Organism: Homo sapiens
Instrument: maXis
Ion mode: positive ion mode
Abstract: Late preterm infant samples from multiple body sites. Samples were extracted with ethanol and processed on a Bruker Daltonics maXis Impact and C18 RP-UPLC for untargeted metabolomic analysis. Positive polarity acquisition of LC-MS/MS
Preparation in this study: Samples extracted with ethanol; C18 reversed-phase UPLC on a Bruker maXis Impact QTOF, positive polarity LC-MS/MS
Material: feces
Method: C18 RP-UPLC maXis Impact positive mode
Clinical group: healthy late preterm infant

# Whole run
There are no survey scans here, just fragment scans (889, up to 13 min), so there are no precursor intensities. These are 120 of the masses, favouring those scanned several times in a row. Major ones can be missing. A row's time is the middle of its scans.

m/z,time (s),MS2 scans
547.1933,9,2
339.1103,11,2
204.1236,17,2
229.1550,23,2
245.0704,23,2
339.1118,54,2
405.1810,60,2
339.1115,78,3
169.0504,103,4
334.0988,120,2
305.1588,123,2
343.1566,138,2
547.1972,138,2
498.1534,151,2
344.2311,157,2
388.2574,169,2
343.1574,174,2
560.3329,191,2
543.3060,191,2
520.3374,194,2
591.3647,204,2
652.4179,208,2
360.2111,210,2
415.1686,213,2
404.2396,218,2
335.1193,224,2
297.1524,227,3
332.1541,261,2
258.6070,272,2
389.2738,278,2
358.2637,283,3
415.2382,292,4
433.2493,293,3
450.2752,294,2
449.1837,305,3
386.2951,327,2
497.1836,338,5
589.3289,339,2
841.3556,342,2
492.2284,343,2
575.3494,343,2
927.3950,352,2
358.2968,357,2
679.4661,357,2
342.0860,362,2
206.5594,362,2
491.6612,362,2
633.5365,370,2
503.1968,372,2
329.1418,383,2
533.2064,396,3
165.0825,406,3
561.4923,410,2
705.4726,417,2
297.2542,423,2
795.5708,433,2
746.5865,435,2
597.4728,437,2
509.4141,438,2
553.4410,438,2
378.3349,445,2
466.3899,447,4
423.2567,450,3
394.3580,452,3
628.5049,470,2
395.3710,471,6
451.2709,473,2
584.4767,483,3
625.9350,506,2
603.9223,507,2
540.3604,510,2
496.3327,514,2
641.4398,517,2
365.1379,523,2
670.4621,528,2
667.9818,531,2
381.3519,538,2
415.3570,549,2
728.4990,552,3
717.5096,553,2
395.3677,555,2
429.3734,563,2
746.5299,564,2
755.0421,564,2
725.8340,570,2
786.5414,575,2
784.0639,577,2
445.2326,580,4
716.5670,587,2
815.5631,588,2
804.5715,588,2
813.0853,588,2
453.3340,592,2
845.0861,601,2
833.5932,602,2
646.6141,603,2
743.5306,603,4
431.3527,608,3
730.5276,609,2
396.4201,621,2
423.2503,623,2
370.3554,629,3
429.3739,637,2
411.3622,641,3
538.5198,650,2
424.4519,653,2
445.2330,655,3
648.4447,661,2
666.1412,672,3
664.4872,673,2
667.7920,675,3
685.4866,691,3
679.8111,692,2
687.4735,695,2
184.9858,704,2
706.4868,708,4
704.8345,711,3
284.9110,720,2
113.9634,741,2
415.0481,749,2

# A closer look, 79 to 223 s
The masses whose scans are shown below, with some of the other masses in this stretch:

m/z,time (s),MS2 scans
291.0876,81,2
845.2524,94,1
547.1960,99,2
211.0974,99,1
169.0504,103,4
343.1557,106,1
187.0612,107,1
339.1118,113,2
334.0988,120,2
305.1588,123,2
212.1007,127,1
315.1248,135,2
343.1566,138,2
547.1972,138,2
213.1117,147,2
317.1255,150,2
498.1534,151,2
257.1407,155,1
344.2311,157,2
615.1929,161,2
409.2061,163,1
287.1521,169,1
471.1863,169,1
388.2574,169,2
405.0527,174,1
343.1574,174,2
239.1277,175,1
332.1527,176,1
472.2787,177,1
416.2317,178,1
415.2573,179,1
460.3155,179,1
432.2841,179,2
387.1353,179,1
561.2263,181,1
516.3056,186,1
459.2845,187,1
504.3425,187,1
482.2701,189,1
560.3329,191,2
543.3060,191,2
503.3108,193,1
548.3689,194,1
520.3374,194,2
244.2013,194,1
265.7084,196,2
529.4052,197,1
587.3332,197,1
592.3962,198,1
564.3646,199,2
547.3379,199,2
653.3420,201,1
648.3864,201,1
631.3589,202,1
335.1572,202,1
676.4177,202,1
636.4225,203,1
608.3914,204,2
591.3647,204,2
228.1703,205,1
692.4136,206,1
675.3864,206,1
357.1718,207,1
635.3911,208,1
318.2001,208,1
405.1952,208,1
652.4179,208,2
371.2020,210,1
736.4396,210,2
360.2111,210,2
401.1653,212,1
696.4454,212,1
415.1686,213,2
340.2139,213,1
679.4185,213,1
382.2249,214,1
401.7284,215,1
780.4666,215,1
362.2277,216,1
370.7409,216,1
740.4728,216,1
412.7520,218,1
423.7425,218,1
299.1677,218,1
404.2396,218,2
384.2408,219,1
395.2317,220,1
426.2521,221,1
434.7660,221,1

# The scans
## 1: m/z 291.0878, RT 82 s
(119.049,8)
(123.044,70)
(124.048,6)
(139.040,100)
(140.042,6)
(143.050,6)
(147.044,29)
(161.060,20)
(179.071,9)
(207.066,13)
Level 2: epicatechin | C15H14O6 | [M+H]+ | Oc1cc(O)c2c(c1)OC(c1ccc(O)c(O)c1)C(O)C2 Alternative with the same formula: 3`,4,4`,5,7-Pentahydroxyflavan (Oc1cc(O)c2c(c1)OC(c1ccc(O)c(O)c1)CC2O). Class: Phenylpropanoids and polyketides > Flavonoids.
Peaks: 119.049 C8H7O+; 123.044 C7H7O2+; 139.040 C7H7O3+; 143.050 C10H7O+; 147.044 C9H7O2+; 161.060 C10H9O2+; 179.071 C10H11O3+; 207.066 C11H11O4+ loss of C4H4O2

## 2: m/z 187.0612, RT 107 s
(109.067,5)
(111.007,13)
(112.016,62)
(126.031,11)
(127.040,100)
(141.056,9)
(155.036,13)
Likely formula C8H10O5 ([M+H]+, ion C8H11O5+). Estimated probability 0.99.
Structure candidates for C8H10O5 [M+H]+, most likely first: COC1=CC(=O)C(OC)(OC)C1=O (in silico) 0.07; methyl 3,4-dimethoxyfuran-2-carboxylate, COC(=O)c1occ(OC)c1OC 0.06; Kjellmanianone, COC(=O)C1(O)CC(OC)=CC1=O 0.05; COC1=CC(=O)C(O)C(OC)C1=O (in silico) 0.03; something else 0.79
Peaks: 109.067 C7H9O+ loss of CH2O4; 111.007 C5H3O3+ loss of C3H8O2; 127.040 C6H7O3+ loss of C2H4O2; 141.056 C7H9O3+ loss of CH2O2; 155.036 C7H7O4+ loss of CH4O

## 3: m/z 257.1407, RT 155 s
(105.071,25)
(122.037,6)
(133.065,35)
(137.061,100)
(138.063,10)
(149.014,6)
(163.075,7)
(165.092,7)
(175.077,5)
Likely formula C13H20O5 ([M+H]+, ion C13H21O5+). Estimated probability 0.95. Class: Phenol ethers.
Structure candidates for C13H20O5 [M+H]+, most likely first: 2-[4-(3-Hydroxypropyl)-2-methoxyphenoxy]-1,3-propanediol, COc1cc(CCCO)ccc1OC(CO)CO 0.22; something else 0.78
Peaks: 105.071 C8H9+; 133.065 C9H9O+; 137.061 C8H9O2+; 163.075 C10H11O2+; 165.092 C10H13O2+ loss of C3H8O3; 175.077 C11H11O2+

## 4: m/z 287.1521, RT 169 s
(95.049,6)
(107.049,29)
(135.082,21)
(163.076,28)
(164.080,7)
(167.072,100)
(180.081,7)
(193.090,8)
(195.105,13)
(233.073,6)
Likely formula C14H22O6 ([M+H]+, ion C14H23O6+). Estimated probability 0.93.
Structure candidates for C14H22O6 [M+H]+, most likely first: COc1cc(CCCO)cc(OC)c1OC(CO)CO 0.28; something else 0.72
Peaks: 95.049 C6H7O+; 107.049 C7H7O+; 135.082 C9H11O+; 167.072 C9H11O3+; 195.105 C11H15O3+ loss of C3H8O3

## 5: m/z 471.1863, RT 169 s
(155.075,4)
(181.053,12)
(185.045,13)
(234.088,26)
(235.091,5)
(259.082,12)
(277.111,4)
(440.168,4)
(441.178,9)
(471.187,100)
Likely formula C20H32O11 ([M+Na]+, ion C20H32NaO11+). Estimated probability 0.95.
Structure candidates for C20H32O11 [M+Na]+, most likely first: COc1cc(CCCO)cc(OC)c1OC(CO)COC1OC(CO)C(O)C(O)C1O (in silico) 0.16; COc1cc(OC(CO)COC2OC(CO)C(O)C(O)C2O)c(OC)cc1CCCO 0.08; something else 0.76
Peaks: 441.178 C19H30NaO10+ loss of CH2O; 471.187 C20H32NaO11+ precursor

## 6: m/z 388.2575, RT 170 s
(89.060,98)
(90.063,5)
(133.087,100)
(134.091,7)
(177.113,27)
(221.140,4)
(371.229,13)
[M+NH4]+ of C16H34O9: Octaethylene glycol, OCCOCCOCCOCCOCCOCCOCCOCCO. Estimated probability 0.93. Class: Organooxygen compounds.
Structure candidates for C16H34O9 [M+NH4]+, most likely first: Octaethylene glycol, OCCOCCOCCOCCOCCOCCOCCOCCO 0.93; something else 0.07
Peaks: 89.060 C4H9O2+ (piece *CCOCCO); 133.087 C6H13O3+ (piece *CCOCCOCCO); 177.113 C8H17O4+ (piece *CCOCCOCCOCCO); 371.229 C16H35O9+ loss of NH3

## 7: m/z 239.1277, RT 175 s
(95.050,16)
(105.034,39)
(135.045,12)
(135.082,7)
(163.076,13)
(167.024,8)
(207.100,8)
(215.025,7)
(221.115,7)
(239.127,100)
Tentative composition C13H19O4+. Estimated probability 0.63.
Peaks: 95.050 C6H7O+; 105.034 C7H5O+; 135.045 C8H7O2+; 135.082 C9H11O+; 163.076 C10H11O2+ loss of C3H8O2; 207.100 C12H15O3+ loss of CH4O; 239.127 C13H19O4+ precursor

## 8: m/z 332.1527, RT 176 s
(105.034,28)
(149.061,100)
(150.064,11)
[M+NH4]+ of C18H18O5: Diethylene glycol dibenzoate, O=C(OCCOCCOC(=O)c1ccccc1)c1ccccc1. Estimated probability 0.97. Class: Benzene and substituted derivatives.
Structure candidates for C18H18O5 [M+NH4]+, most likely first: Diethylene glycol dibenzoate, O=C(OCCOCCOC(=O)c1ccccc1)c1ccccc1 0.97; something else 0.03
Peaks: 105.034 C7H5O+ benzoyl; 149.061 C9H9O2+ (piece *CCOC(=O)c1ccccc1)

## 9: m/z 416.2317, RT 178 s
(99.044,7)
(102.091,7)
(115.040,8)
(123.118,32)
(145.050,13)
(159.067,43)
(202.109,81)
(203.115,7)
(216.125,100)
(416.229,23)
Likely formula C20H33NO8 ([M+H]+, ion C20H34NO8+). Estimated probability 0.95.
Peaks: 99.044 C5H7O2+; 102.091 C5H12NO+; 115.040 C5H7O3+; 123.118 C9H15+; 145.050 C6H9O4+; 159.067 C7H11O4+; 202.109 C9H16NO4+; 216.125 C10H18NO4+; 416.229 C20H34NO8+ precursor

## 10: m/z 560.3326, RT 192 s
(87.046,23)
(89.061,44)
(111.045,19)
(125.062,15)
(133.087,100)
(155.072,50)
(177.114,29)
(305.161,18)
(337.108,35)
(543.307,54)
Likely formula C24H46O13 ([M+NH4]+, ion C24H50NO13+). Estimated probability 0.95.
Peaks: 87.046 C4H7O2+; 89.061 C4H9O2+; 111.045 C6H7O2+; 133.087 C6H13O3+; 155.072 C8H11O3+; 177.114 C8H17O4+; 305.161 C14H25O7+; 543.307 C24H47O13+ loss of NH3

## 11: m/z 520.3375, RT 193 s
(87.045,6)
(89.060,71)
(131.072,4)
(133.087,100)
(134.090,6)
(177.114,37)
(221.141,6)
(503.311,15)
Neutral formula C22H46O12 ([M+NH4]+); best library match undecaethylene glycol, SMILES OCCOCCOCCOCCOCCOCCOCCOCCOCCOCCOCCO. (Organic oxygen compounds / Organooxygen compounds).
Peaks: 87.045 C4H7O2+; 89.060 C4H9O2+ (piece *CCOCCO); 131.072 C6H11O3+; 133.087 C6H13O3+ (piece *CCOCCOCCO); 177.114 C8H17O4+ (piece *CCOCCOCCOCCO); 221.141 C10H21O5+ (piece *CCOCCOCCOCCOCCO); 503.311 C22H47O12+ loss of NH3

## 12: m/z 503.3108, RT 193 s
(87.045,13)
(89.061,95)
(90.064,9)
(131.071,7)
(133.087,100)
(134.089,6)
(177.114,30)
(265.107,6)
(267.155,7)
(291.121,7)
Elutes with scan 11, and the two masses fit one molecule, C22H46O12, as [M+NH4]+ there and [M+H]+ here. C22H46O12, seen as [M+H]+. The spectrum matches undecaethylene glycol, OCCOCCOCCOCCOCCOCCOCCOCCOCCOCCOCCO (MSI level 2). Class: Organic oxygen compounds > Organooxygen compounds.
Peaks: 87.045 C4H7O2+; 89.061 C4H9O2+ (piece *CCOCCO); 131.071 C6H11O3+; 133.087 C6H13O3+ (piece *CCOCCOCCO); 177.114 C8H17O4+ (piece *CCOCCOCCOCCO)

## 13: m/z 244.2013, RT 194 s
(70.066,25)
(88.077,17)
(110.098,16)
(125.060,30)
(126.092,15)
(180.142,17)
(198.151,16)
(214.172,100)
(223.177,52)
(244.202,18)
Small ions: 110.098 C7H12N+, 88.077 C4H10NO+, 70.066 C4H8N+.

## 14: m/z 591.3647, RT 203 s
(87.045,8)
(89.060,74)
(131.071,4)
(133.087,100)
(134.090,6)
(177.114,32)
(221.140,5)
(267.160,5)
[M+H]+ of C26H54O14: HO-PEG13-OH, OCCOCCOCCOCCOCCOCCOCCOCCOCCOCCOCCOCCOCCO. Estimated probability 0.95. Class: Organooxygen compounds.
Structure candidates for C26H54O14 [M+H]+, most likely first: HO-PEG13-OH, OCCOCCOCCOCCOCCOCCOCCOCCOCCOCCOCCOCCOCCO 0.95; something else 0.05
Peaks: 87.045 C4H7O2+; 89.060 C4H9O2+ (piece *CCOCCO); 131.071 C6H11O3+; 133.087 C6H13O3+ (piece *CCOCCOCCO); 177.114 C8H17O4+ (piece *CCOCCOCCOCCO); 221.140 C10H21O5+ (piece *CCOCCOCCOCCOCCO); 267.160 C15H23O4+

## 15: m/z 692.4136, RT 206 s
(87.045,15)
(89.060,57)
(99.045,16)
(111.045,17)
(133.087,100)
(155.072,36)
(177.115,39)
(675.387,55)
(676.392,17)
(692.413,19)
Likely formula C30H58O16 ([M+NH4]+, ion C30H62NO16+). Estimated probability 0.92.
Structure candidates for C30H58O16 [M+NH4]+, most likely first: OCCOCCOCCOCCOCCOCCOC1COC2C(OCCOCCOCCOCCOCCOCCO)COC12 (in silico) 0.08; O=C(O)CCCCC(=O)OCCOCCOCCOCCOCCOCCOCCOCCOCCOCCOCCOCCO 0.04; O=C(CCCCC(=O)OCCOCCOCCOCCOCCOCCO)OCCOCCOCCOCCOCCOCCO (in silico) 0.03; something else 0.85
Peaks: 87.045 C4H7O2+; 89.060 C4H9O2+; 99.045 C5H7O2+; 111.045 C6H7O2+; 133.087 C6H13O3+; 155.072 C8H11O3+; 177.115 C8H17O4+; 675.387 C30H59O16+ loss of NH3; 692.413 C30H62NO16+ precursor

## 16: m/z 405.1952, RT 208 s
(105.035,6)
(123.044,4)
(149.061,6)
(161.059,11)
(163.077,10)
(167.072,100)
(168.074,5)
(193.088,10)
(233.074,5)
The ion is C22H29O7+. Estimated probability 1.00.
Peaks: 105.035 C7H5O+; 123.044 C7H7O2+; 149.061 C9H9O2+; 161.059 C10H9O2+; 163.077 C10H11O2+; 167.072 C9H11O3+; 193.088 C11H13O3+

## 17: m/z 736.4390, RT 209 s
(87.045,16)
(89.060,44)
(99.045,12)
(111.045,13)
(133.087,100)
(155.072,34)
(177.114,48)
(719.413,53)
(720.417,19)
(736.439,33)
Formula candidates: C36H67NO12P+ 0.49; C43H62NO9+ 0.21. Precursor loses NH3 to 719.413. Small ions: 89.060 C4H9O2+, 87.045 C4H7O2+.

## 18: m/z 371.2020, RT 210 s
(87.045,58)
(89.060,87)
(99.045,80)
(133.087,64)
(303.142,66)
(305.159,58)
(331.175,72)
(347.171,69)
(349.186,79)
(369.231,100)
Precursor loses C5H8 to 303.142. Small ions: 89.060 C4H9O2+, 87.045 C4H7O2+.

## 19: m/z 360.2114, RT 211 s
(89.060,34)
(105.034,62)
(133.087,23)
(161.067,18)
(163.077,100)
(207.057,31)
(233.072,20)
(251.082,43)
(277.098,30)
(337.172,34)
Small ions: 89.060 C4H9O2+.

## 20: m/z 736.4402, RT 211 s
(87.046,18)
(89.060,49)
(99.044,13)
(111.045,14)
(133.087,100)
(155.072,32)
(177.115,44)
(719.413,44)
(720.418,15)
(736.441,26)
Formula candidates: C36H67NO12P+ 0.42; C43H62NO9+ 0.18. Precursor loses NH3 to 719.413. Small ions: 89.060 C4H9O2+, 87.046 C4H7O2+.

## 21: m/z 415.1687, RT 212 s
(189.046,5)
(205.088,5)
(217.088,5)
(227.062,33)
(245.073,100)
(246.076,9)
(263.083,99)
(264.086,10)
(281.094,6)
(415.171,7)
Formula candidates: C22H27N2O4S+ 0.39.

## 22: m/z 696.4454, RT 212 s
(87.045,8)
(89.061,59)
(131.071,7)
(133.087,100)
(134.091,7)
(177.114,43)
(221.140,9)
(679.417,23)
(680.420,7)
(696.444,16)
Tentatively HO-PEG15-OH, OCCOCCOCCOCCOCCOCCOCCOCCOCCOCCOCCOCCOCCOCCOCCO (C30H62O16, [M+NH4]+). This scan alone may not settle the call. Estimated probability 0.63.
Structure candidates for C30H62O16 [M+NH4]+, most likely first: HO-PEG15-OH, OCCOCCOCCOCCOCCOCCOCCOCCOCCOCCOCCOCCOCCOCCOCCO 0.63; something else 0.37
Peaks: 87.045 C4H7O2+; 89.061 C4H9O2+; 131.071 C6H11O3+; 133.087 C6H13O3+; 177.114 C8H17O4+; 221.140 C10H21O5+; 679.417 C30H63O16+ loss of NH3; 696.444 C30H66NO16+ precursor

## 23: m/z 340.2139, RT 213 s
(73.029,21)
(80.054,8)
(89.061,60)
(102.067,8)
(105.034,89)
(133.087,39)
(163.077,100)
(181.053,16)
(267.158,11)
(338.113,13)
Formula candidates: C18H30NO5+ 0.49. Small ions: 89.061 C4H9O2+, 73.029 C3H5O2+.

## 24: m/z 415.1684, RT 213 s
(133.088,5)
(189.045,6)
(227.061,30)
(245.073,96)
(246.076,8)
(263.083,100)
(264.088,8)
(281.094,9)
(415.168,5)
Tentative composition C30H23O2+. Possibly formed in the source. Much of the strong signal is not assigned to this ion.

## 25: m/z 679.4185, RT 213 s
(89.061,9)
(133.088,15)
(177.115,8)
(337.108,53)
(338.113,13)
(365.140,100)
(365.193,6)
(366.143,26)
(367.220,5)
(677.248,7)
Comes out with scan 22, and together they fit one molecule, C30H62O16, as [M+NH4]+ there and [M+H]+ here. So this ion is probably C30H63O16+.

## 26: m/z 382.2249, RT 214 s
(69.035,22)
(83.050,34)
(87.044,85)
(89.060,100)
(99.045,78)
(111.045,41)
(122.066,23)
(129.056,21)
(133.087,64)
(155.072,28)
Small ions: 89.060 C4H9O2+, 87.044 C4H7O2+.

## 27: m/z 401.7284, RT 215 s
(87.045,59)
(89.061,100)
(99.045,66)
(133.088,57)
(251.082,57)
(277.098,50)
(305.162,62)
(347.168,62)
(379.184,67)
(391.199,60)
Small ions: 89.061 C4H9O2+, 87.045 C4H7O2+.

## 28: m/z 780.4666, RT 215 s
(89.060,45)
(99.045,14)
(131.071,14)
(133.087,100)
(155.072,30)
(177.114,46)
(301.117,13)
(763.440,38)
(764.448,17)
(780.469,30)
Precursor loses NH3 to 763.440. Small ions: 89.060 C4H9O2+.

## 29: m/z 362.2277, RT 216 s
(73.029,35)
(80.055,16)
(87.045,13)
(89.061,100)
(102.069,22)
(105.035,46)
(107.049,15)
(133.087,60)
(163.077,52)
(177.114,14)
Formula candidates: C16H32N3O6+ 0.12. Small ions: 89.061 C4H9O2+, 87.045 C4H7O2+, 73.029 C3H5O2+.

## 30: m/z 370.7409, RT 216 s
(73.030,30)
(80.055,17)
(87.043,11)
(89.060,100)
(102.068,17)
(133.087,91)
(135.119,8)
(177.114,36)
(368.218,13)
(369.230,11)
Small ions: 135.119 C10H15+, 89.060 C4H9O2+, 87.043 C4H7O2+, 73.030 C3H5O2+.

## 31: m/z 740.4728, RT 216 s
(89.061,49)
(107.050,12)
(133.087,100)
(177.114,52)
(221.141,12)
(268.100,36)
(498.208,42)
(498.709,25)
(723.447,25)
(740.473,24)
Tentative composition C32H70NO17+. Estimated probability 0.86. Class: Organooxygen compounds. This scan alone may not settle the call.
Peaks: 89.061 C4H9O2+; 107.050 C7H7O+; 133.087 C6H13O3+; 177.114 C8H17O4+; 221.141 C10H21O5+; 268.100 C16H14NO3+; 498.208 C16H36NO16+; 723.447 C32H67O17+ loss of NH3; 740.473 C32H70NO17+ precursor

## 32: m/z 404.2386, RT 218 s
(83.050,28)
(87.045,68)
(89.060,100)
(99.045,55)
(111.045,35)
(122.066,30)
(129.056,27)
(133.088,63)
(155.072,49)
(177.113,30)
Small ions: 89.060 C4H9O2+, 87.045 C4H7O2+.

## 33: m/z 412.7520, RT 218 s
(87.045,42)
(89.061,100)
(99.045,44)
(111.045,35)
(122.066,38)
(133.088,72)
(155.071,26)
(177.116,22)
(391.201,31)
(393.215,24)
Small ions: 89.061 C4H9O2+, 87.045 C4H7O2+.

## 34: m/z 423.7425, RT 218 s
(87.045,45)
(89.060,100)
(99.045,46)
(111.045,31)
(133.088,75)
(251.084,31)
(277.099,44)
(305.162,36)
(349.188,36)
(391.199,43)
Small ions: 89.060 C4H9O2+, 87.045 C4H7O2+.

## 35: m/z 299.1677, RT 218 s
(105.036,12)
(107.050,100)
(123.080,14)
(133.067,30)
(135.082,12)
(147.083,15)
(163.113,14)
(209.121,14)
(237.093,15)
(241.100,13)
Tentative composition C19H23O3+. This scan alone may not settle the call. Estimated probability 0.90.
Peaks: 105.036 C7H5O+; 107.050 C7H7O+; 123.080 C8H11O+; 133.067 C9H9O+; 135.082 C9H11O+; 147.083 C10H11O+; 163.113 C11H15O+; 237.093 C16H13O2+

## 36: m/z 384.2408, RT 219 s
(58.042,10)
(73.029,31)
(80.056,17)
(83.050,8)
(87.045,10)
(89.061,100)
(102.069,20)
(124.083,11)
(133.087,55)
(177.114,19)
Small ions: 89.061 C4H9O2+, 87.045 C4H7O2+, 73.029 C3H5O2+.

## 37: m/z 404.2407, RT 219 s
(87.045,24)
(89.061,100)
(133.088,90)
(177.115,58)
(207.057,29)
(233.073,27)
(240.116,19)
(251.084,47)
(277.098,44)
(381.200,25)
Small ions: 89.061 C4H9O2+, 87.045 C4H7O2+.

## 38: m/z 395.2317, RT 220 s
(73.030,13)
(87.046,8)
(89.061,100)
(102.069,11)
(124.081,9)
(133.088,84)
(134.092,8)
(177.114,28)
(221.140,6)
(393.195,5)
Reads as magnesium adduct ion (MgC18H33N3O5+). Estimated probability 0.52.

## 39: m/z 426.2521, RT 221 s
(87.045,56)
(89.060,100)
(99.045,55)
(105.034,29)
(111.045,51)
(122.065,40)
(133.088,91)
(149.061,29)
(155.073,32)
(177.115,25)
Small ions: 89.060 C4H9O2+, 87.045 C4H7O2+.

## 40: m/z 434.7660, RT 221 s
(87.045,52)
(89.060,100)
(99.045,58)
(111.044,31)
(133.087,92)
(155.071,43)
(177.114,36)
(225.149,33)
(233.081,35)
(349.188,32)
Small ions: 89.060 C4H9O2+, 87.045 C4H7O2+.

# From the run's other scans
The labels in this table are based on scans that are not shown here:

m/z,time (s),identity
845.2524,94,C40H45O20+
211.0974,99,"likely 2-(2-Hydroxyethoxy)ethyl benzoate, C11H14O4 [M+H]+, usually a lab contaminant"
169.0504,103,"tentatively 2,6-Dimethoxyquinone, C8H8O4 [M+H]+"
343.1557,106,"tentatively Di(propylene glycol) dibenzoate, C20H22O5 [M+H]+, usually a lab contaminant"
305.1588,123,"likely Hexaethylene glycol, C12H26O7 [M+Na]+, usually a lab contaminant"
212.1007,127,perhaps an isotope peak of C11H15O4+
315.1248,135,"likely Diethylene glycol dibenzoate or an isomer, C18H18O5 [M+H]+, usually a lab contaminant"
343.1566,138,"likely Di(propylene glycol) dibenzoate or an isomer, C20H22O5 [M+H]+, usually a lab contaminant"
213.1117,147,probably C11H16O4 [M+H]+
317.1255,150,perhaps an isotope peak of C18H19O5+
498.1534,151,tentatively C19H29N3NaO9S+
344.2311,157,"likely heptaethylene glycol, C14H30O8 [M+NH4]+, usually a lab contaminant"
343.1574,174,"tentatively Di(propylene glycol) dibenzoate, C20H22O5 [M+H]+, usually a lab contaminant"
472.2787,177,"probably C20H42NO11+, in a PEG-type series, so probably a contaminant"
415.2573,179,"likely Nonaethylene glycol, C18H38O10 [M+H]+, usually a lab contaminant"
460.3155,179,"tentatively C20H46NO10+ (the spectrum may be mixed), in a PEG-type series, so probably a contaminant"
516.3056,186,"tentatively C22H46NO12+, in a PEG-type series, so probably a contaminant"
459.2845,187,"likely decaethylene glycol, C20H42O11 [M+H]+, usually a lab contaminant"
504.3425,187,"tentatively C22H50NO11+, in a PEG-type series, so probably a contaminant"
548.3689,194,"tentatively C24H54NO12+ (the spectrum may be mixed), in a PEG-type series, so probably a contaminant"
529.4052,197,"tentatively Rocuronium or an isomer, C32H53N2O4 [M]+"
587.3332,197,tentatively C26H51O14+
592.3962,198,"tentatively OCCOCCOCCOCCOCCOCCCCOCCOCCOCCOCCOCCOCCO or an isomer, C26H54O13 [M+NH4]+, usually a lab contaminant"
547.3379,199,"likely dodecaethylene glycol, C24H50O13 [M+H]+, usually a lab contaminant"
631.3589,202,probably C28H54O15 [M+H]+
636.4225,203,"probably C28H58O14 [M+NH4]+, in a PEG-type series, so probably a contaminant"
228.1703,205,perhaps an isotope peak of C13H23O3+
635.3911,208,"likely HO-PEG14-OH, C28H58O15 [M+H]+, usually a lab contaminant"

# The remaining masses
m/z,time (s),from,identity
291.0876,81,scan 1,"putatively epicatechin or an isomer, C15H14O6 [M+H]+"
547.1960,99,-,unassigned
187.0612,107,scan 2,probably C8H10O5 [M+H]+
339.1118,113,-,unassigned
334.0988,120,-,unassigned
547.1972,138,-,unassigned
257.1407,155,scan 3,probably C13H20O5 [M+H]+
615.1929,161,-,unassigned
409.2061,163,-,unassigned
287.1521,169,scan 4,probably C14H22O6 [M+H]+
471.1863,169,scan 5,probably C20H32O11 [M+Na]+
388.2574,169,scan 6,"Octaethylene glycol, C16H34O9 [M+NH4]+, usually a lab contaminant"
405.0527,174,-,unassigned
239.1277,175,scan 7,tentatively C13H19O4+
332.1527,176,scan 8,"Diethylene glycol dibenzoate, C18H18O5 [M+NH4]+, usually a lab contaminant"
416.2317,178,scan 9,probably C20H33NO8 [M+H]+
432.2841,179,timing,"probably [M+NH4]+ of the molecule that gives 415.2573 (likely Nonaethylene glycol), usually a lab contaminant"
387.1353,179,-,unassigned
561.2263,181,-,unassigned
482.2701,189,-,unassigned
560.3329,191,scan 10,"probably C24H46O13 [M+NH4]+, in a PEG-type series, so probably a contaminant"
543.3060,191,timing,"probably [M+H]+ of the molecule that gives 560.3329 (C24H46O13), in a PEG-type series, so probably a contaminant"
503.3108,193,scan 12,"putatively undecaethylene glycol, C22H46O12 [M+H]+, usually a lab contaminant"
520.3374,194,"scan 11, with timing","probably [M+NH4]+ of the molecule that gives 503.3108 (putatively undecaethylene glycol), usually a lab contaminant"
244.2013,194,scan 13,unassigned
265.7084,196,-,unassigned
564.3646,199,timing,"probably [M+NH4]+ of the molecule that gives 547.3379 (likely dodecaethylene glycol), usually a lab contaminant"
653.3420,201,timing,probably [M+Na]+ of the molecule that gives 631.3589 (C28H54O15)
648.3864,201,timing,probably [M+NH4]+ of the molecule that gives 631.3589 (C28H54O15)
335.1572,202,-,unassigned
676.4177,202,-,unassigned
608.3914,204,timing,"probably [M+NH4]+ of the molecule that gives 591.3647 (HO-PEG13-OH), usually a lab contaminant"
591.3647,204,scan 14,"HO-PEG13-OH, C26H54O14 [M+H]+, usually a lab contaminant"
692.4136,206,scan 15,"probably C30H58O16 [M+NH4]+, in a PEG-type series, so probably a contaminant"
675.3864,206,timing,"probably [M+H]+ of the molecule that gives 692.4136 (C30H58O16), in a PEG-type series, so probably a contaminant"
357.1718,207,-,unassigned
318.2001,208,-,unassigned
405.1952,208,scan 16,C22H29O7+
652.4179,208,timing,"probably [M+NH4]+ of the molecule that gives 635.3911 (likely HO-PEG14-OH), usually a lab contaminant"
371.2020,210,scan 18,unassigned
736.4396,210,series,"probably a PEG-type polymer or detergent, one of a series 44.026 Da apart in neutral mass"
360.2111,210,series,"probably a PEG-type polymer or detergent, one of a series 44.026 Da apart in neutral mass"
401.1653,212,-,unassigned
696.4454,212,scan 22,"tentatively HO-PEG15-OH, C30H62O16 [M+NH4]+, usually a lab contaminant"
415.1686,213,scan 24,tentatively C30H23O2+ (the spectrum may be mixed)
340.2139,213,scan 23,unassigned
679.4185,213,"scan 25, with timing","probably [M+H]+ of the molecule that gives 696.4454 (tentatively HO-PEG15-OH), usually a lab contaminant"
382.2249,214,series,"probably a PEG-type polymer or detergent, one of a series 44.026 Da apart in neutral mass"
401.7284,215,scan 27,unassigned
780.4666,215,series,"probably a PEG-type polymer or detergent, one of a series 44.026 Da apart in neutral mass"
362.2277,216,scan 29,unassigned
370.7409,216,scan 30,unassigned
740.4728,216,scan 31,"tentatively C32H70NO17+, in a PEG-type series, so probably a contaminant"
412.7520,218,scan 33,unassigned
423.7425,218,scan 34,unassigned
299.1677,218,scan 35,tentatively C19H23O3+
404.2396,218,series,"probably a PEG-type polymer or detergent, one of a series 44.026 Da apart in neutral mass"
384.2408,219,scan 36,unassigned
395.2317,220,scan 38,probably a magnesium adduct ion
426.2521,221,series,"probably a PEG-type polymer or detergent, one of a series 44.026 Da apart in neutral mass"
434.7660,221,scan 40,unassigned

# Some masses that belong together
- At 179 s, 2 masses probably come from one molecule, likely Nonaethylene glycol (C18H38O10), usually a lab contaminant: 415.2573 [M+H]+ and 432.2841 [M+NH4]+.
- At 191 s, 2 masses probably come from one molecule, C24H46O13, in a PEG-type series, so probably a contaminant: 560.3329 [M+NH4]+ and 543.3060 [M+H]+.
- At 193 s, 2 masses probably come from one molecule, putatively undecaethylene glycol (C22H46O12), usually a lab contaminant: 503.3108 [M+H]+ and 520.3374 [M+NH4]+.
- At 199 s, 2 masses probably come from one molecule, likely dodecaethylene glycol (C24H50O13), usually a lab contaminant: 547.3379 [M+H]+ and 564.3646 [M+NH4]+.
- At 202 s, 3 masses probably come from one molecule, C28H54O15: 631.3589 [M+H]+, 653.3420 [M+Na]+ and 648.3864 [M+NH4]+.
- At 204 s, 2 masses probably come from one molecule, HO-PEG13-OH (C26H54O14), usually a lab contaminant: 591.3647 [M+H]+ and 608.3914 [M+NH4]+.
- At 206 s, 2 masses probably come from one molecule, C30H58O16, in a PEG-type series, so probably a contaminant: 692.4136 [M+NH4]+ and 675.3864 [M+H]+.
- At 208 s, 2 masses probably come from one molecule, likely HO-PEG14-OH (C28H58O15), usually a lab contaminant: 635.3911 [M+H]+ and 652.4179 [M+NH4]+.
- At 212 s, 2 masses probably come from one molecule, tentatively HO-PEG15-OH (C30H62O16), usually a lab contaminant: 696.4454 [M+NH4]+ and 679.4185 [M+H]+.